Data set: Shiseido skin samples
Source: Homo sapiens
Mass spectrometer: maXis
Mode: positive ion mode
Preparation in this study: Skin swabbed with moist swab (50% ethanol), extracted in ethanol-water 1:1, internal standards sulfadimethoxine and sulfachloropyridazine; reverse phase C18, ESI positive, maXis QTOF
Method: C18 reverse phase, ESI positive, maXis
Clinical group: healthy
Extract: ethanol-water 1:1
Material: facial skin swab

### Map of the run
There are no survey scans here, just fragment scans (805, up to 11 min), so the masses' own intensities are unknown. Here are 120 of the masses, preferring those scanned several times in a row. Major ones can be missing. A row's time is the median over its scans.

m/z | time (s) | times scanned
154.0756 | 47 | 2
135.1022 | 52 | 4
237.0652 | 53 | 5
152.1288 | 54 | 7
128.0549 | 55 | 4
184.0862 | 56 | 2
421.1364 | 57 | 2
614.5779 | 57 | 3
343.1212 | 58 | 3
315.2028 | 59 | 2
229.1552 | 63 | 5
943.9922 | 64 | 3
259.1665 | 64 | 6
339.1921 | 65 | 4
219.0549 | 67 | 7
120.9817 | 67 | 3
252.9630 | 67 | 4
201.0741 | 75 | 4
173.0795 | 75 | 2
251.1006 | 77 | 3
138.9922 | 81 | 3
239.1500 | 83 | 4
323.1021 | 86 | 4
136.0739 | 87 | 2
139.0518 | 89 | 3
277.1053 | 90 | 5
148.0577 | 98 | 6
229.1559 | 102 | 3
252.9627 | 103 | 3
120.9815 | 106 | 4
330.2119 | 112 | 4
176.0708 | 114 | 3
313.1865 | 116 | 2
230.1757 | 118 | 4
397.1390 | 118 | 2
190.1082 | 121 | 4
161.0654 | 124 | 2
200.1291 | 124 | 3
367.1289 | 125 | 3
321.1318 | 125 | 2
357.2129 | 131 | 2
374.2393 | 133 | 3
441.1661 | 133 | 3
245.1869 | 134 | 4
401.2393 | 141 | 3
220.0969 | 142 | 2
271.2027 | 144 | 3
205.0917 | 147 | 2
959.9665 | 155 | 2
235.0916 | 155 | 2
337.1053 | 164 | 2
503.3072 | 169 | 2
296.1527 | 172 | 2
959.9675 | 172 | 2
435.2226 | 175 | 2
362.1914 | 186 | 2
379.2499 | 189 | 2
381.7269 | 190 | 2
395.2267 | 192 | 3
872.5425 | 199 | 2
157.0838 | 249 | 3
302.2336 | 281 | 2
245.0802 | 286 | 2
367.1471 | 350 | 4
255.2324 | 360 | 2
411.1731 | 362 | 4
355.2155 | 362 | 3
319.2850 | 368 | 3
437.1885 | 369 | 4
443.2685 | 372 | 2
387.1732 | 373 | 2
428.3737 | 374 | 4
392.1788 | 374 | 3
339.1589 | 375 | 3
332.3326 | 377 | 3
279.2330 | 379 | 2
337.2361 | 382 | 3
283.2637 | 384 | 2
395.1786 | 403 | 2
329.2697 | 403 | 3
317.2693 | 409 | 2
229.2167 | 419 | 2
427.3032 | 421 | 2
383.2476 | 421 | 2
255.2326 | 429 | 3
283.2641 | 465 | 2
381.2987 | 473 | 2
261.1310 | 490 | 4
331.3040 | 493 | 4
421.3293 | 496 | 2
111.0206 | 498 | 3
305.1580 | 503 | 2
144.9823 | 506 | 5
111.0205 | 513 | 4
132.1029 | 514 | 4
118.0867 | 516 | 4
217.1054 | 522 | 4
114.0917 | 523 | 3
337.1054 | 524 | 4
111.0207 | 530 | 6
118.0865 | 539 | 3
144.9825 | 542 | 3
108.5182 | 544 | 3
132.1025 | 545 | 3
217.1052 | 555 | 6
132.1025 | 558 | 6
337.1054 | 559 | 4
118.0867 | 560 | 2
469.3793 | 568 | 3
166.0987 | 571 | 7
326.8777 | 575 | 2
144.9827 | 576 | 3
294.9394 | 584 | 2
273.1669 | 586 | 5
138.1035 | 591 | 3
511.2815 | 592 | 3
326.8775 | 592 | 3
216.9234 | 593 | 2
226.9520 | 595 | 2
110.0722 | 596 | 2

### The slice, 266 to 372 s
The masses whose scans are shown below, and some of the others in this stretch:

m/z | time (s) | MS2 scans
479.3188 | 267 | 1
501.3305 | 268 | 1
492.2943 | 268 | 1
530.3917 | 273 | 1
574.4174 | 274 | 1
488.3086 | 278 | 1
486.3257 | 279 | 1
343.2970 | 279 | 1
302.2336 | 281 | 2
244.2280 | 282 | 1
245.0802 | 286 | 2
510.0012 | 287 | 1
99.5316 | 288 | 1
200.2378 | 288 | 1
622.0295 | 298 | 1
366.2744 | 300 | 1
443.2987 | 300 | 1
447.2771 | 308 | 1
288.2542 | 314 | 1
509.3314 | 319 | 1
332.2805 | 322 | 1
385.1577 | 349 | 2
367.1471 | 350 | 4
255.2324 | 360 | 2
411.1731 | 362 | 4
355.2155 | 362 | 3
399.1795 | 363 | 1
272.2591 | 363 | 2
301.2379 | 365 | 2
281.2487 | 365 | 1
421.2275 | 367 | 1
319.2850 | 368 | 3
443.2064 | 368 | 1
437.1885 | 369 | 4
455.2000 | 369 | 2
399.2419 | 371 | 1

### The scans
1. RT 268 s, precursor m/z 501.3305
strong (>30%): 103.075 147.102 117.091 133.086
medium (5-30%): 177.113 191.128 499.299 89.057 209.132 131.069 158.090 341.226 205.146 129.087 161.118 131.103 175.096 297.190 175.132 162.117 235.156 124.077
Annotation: Best ion formula, uncertain: C23H49O11+.
Peak assignments:
  103.075 = C5H11O2+
  117.091 = C6H13O2+
  131.069 = C6H11O3+
  133.086 = C6H13O3+
  147.102 = C7H15O3+
  161.118 = C8H17O3+
  175.096 = C8H15O4+
  175.132 = C9H19O3+
  177.113 = C8H17O4+
  191.128 = C9H19O4+
  205.146 = C10H21O4+
  209.132 = C16H17+
  235.156 = C11H23O5+
  297.190 = C13H29O7+

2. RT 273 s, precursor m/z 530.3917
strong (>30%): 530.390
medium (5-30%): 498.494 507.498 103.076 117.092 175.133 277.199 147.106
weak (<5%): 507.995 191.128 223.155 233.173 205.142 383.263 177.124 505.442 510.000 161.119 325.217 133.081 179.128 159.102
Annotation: Formula: undetermined. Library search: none.

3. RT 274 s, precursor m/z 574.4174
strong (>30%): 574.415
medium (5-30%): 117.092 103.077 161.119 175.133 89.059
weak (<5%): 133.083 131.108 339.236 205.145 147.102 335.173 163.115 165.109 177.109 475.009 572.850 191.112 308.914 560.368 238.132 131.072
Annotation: Best ion formula, uncertain: C27H60NO11+. The call may need more than this one scan.
Peak assignments:
  89.059 = C4H9O2+
  103.077 = C5H11O2+
  117.092 = C6H13O2+
  131.072 = C6H11O3+
  131.108 = C7H15O2+
  147.102 = C7H15O3+
  175.133 = C9H19O3+
  205.145 = C10H21O4+
  339.236 = C16H35O7+
  574.415 = precursor

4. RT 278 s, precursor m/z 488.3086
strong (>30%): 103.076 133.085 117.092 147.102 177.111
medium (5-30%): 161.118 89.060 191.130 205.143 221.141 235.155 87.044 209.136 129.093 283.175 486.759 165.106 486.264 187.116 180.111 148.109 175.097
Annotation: Low-mass fragments fit 129.093 C7H13O2+, 89.060 C4H9O2+, 87.044 C4H7O2+. Formula: undetermined. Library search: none.

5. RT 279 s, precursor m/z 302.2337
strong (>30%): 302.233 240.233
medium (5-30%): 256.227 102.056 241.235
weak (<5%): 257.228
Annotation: C16H32NO4+; most likely C16H31NO4 as [M+H]+. No structure assigned. Likely class: Carboxylic acids and derivatives.
Peak assignments:
  102.056 = C4H8NO2+
  240.233 = C15H30NO+
  256.227 = C15H30NO2+
  302.233 = precursor
Chance of each structure for C16H31NO4 [M+H]+:
  2-[carboxymethyl(dodecyl)amino]acetic acid, CCCCCCCCCCCCN(CC(=O)O)CC(=O)O 15%
  2-(undecylamino)pentanedioic acid, CCCCCCCCCCCNC(CCC(=O)O)C(=O)O 5%
  not listed 80%

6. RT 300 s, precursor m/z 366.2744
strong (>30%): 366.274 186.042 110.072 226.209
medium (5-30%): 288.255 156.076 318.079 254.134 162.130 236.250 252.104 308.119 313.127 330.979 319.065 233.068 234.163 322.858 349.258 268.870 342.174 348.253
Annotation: Best ion formula, uncertain: C20H36N3O3+. This scan alone may not settle the call.

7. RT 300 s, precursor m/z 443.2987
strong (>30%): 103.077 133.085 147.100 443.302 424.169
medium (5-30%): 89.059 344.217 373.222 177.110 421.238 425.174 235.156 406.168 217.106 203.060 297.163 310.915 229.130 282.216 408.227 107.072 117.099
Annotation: Low-mass fragments fit 103.077 C5H11O2+, 89.059 C4H9O2+. Formula: undetermined. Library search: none.

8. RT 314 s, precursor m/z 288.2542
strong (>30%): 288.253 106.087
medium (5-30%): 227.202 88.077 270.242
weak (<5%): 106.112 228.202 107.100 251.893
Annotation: Lauryl diethanolamide, CCCCCCCCCCCC(=O)N(CCO)CCO or a close isomer (C16H33NO3, [M+H]+). Likely class: Fatty Acyls.
Peak assignments:
  88.077 = C4H10NO+
  106.087 = C4H12NO2+
  227.202 = C14H27O2+
  270.242 = C16H32NO2+
  288.253 = precursor
Chance of each structure for C16H33NO3 [M+H]+:
  Lauryl diethanolamide, CCCCCCCCCCCC(=O)N(CCO)CCO 15%
  not listed 85%

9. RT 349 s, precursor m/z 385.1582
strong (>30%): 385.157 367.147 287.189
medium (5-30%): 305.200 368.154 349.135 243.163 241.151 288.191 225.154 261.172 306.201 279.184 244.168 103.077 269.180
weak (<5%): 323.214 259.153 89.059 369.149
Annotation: Precursor loses H2O to 367.147, 2 H2O to 349.135, SO3 to 305.200. Ranked ion formulas (unconfirmed): C21H25N2O3S+, score 0.59. If right, neutral C21H24N2O3S, [M+H]+. Assuming C21H25N2O3S+: fragment formulas: 367.147 C21H23N2O2S+, 349.135 C21H21N2OS+, 305.200 C21H25N2+, 279.184 C19H23N2+, 259.153 C17H23S+, 244.168 C16H22NO+, 103.077 C5H11O2+. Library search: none.

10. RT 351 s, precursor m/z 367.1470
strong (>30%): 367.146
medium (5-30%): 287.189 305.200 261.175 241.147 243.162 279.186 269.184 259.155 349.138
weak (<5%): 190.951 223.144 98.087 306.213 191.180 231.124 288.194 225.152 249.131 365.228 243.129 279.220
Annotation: Precursor loses H2O to 349.138, SO3 to 287.189. Formula: undetermined. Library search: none.

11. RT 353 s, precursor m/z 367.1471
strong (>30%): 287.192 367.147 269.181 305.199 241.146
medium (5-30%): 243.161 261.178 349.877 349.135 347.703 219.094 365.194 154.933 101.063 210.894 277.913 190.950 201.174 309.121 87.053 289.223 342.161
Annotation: Precursor loses H2O to 349.135, SO3 to 287.192. Formula: undetermined. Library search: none.

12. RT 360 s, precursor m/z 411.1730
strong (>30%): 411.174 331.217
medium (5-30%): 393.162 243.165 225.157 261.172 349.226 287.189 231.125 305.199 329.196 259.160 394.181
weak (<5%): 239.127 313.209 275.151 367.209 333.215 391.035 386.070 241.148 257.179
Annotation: Precursor loses H2O to 393.162, SO3 to 331.217. Formula: undetermined. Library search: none.

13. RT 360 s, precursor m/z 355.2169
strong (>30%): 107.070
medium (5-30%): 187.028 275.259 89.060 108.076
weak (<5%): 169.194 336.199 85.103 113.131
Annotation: [M+H]+ of C16H34O6S; probably 2-(2-dodecoxyethoxy)ethyl hydrogen sulfate, CCCCCCCCCCCCOCCOCCOS(=O)(=O)O or a near isomer. Likely class: Organic sulfuric acids and derivatives.
Peak assignments:
  85.103 = C6H13+
  89.060 = C4H9O2+
  107.070 = C4H11O3+
  113.131 = C8H17+
  169.194 = C12H25+
  187.028 = C4H11O6S+
  275.259 = C16H35O3+

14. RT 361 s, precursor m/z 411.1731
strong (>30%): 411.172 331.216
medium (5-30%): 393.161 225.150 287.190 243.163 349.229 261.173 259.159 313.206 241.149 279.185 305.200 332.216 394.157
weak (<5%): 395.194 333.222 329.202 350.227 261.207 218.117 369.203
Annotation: Precursor loses H2O to 393.161, SO3 to 331.216. Ranked ion formulas (unconfirmed): C23H27N2O3S+, score 0.21. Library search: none.

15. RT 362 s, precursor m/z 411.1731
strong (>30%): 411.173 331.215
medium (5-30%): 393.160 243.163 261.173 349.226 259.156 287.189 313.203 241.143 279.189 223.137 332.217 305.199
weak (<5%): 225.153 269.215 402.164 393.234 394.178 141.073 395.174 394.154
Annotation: Precursor loses H2O to 393.160, SO3 to 331.215. Ranked ion formulas (unconfirmed): C17H33O7P2+, score 0.13. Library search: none.

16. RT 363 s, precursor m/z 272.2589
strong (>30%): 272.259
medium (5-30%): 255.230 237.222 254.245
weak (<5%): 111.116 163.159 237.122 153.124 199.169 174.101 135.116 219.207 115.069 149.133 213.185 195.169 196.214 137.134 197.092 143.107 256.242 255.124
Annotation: The ion is C16H34NO2+.
Peak assignments:
  111.116 = C8H15+
  135.116 = C10H15+
  137.134 = C10H17+
  143.107 = C8H15O2+
  149.133 = C11H17+
  199.169 = C12H23O2+
  213.185 = C13H25O2+
  237.222 = C16H29O+
  255.230 = C16H31O2+
  272.259 = precursor

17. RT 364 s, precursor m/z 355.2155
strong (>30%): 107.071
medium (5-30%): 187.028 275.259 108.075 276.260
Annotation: [M+H]+ of C16H34O6S; probably 2-(2-dodecoxyethoxy)ethyl hydrogen sulfate, CCCCCCCCCCCCOCCOCCOS(=O)(=O)O or a near isomer. Likely class: Organic sulfuric acids and derivatives.
Peak assignments:
  107.071 = C4H11O3+
  187.028 = C4H11O6S+
  275.259 = C16H35O3+

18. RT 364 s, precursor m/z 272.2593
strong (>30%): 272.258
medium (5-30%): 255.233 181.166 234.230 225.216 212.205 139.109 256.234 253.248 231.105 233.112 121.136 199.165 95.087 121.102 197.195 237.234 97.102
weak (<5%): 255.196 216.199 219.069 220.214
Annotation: Best ion formula, uncertain: C16H34NO2+.

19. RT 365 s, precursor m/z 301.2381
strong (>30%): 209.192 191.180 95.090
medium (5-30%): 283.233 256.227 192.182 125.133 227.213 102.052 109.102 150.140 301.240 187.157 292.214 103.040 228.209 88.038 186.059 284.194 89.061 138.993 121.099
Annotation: C17H33O4+; most likely C17H32O4 as [M+H]+. No structure assigned.
Peak assignments:
  103.040 = C4H7O3+
  109.102 = C8H13+
  121.099 = C9H13+
  125.133 = C9H17+
  191.180 = C14H23+
  209.192 = C14H25O+
  301.240 = precursor

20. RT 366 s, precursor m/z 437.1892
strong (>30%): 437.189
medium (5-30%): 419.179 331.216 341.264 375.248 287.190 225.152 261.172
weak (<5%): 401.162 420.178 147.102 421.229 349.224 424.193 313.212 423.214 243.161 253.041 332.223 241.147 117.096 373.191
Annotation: Precursor loses H2O to 419.179. Formula: undetermined. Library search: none.

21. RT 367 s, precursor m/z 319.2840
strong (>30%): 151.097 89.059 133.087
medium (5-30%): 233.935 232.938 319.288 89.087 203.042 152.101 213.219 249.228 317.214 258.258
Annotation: Tentatively Triethylene Glycol Monododecyl Ether, CCCCCCCCCCCCOCCOCCOCCO or a related isomer (C18H38O4, [M+H]+). Likely class: Organooxygen compounds.
Peak assignments:
  151.097 = C6H15O4+
  213.219 = C14H29O+
  319.288 = precursor

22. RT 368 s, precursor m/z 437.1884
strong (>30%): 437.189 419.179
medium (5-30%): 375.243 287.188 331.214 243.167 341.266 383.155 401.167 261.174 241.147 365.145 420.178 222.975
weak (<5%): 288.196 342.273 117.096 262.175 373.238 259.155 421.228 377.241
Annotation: Precursor loses H2O to 419.179, 2 H2O to 401.167, 3 H2O to 383.155. Formula: undetermined. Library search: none.

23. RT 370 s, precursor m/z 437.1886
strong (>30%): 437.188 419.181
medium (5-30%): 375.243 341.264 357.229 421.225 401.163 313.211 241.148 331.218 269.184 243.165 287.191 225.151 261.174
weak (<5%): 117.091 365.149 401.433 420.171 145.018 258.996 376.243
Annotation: Precursor loses H2O to 419.181. Formula: undetermined. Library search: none.

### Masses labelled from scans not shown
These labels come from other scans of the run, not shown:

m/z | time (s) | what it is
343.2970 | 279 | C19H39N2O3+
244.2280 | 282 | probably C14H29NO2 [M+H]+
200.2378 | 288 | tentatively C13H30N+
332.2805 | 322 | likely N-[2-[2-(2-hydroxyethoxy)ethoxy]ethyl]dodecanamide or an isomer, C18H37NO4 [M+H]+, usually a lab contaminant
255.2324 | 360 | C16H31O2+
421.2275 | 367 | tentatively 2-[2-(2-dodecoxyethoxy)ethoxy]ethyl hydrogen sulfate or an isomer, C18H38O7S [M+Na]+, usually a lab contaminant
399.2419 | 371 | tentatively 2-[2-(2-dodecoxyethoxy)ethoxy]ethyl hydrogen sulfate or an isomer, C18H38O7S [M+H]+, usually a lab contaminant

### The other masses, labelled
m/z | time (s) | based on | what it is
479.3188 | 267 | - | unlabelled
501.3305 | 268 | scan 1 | tentatively C23H49O11+
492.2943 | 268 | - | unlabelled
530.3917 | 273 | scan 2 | unlabelled
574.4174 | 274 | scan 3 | tentatively C27H60NO11+
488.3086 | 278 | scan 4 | unlabelled
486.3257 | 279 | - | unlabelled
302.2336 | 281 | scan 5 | probably C16H31NO4 [M+H]+
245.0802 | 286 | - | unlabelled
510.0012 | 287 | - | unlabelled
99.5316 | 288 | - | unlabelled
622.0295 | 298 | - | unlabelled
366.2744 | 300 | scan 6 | tentatively C20H36N3O3+
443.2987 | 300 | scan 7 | unlabelled
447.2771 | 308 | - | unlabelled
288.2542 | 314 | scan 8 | Lauryl diethanolamide or an isomer, C16H33NO3 [M+H]+, usually a lab contaminant
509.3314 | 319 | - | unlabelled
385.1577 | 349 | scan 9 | unlabelled
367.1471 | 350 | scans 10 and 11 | unlabelled
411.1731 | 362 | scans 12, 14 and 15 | unlabelled
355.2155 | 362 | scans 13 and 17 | likely 2-(2-dodecoxyethoxy)ethyl hydrogen sulfate or an isomer, C16H34O6S [M+H]+, usually a lab contaminant
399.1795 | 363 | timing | probably [M+2Na-H]+ of the molecule that gives 355.2155 (likely 2-(2-dodecoxyethoxy)ethyl hydrogen sulfate or an isomer), usually a lab contaminant
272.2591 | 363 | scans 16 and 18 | C16H34NO2+
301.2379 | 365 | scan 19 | probably C17H32O4 [M+H]+
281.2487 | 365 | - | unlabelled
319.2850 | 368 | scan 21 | tentatively Triethylene Glycol Monododecyl Ether or an isomer, C18H38O4 [M+H]+, usually a lab contaminant
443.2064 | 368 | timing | probably [M+2Na-H]+ of the molecule that gives 399.2419 (C18H38O7S), usually a lab contaminant
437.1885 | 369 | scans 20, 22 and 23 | unlabelled
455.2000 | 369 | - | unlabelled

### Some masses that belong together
- At 362 s, 2 masses probably come from one molecule, likely 2-(2-dodecoxyethoxy)ethyl hydrogen sulfate or an isomer (C16H34O6S), usually a lab contaminant: 355.2155 [M+H]+ and 399.1795 [M+2Na-H]+.
- At 371 s, 2 masses probably come from one molecule, tentatively 2-[2-(2-dodecoxyethoxy)ethoxy]ethyl hydrogen sulfate or an isomer (C18H38O7S), usually a lab contaminant: 399.2419 [M+H]+ and 443.2064 [M+2Na-H]+.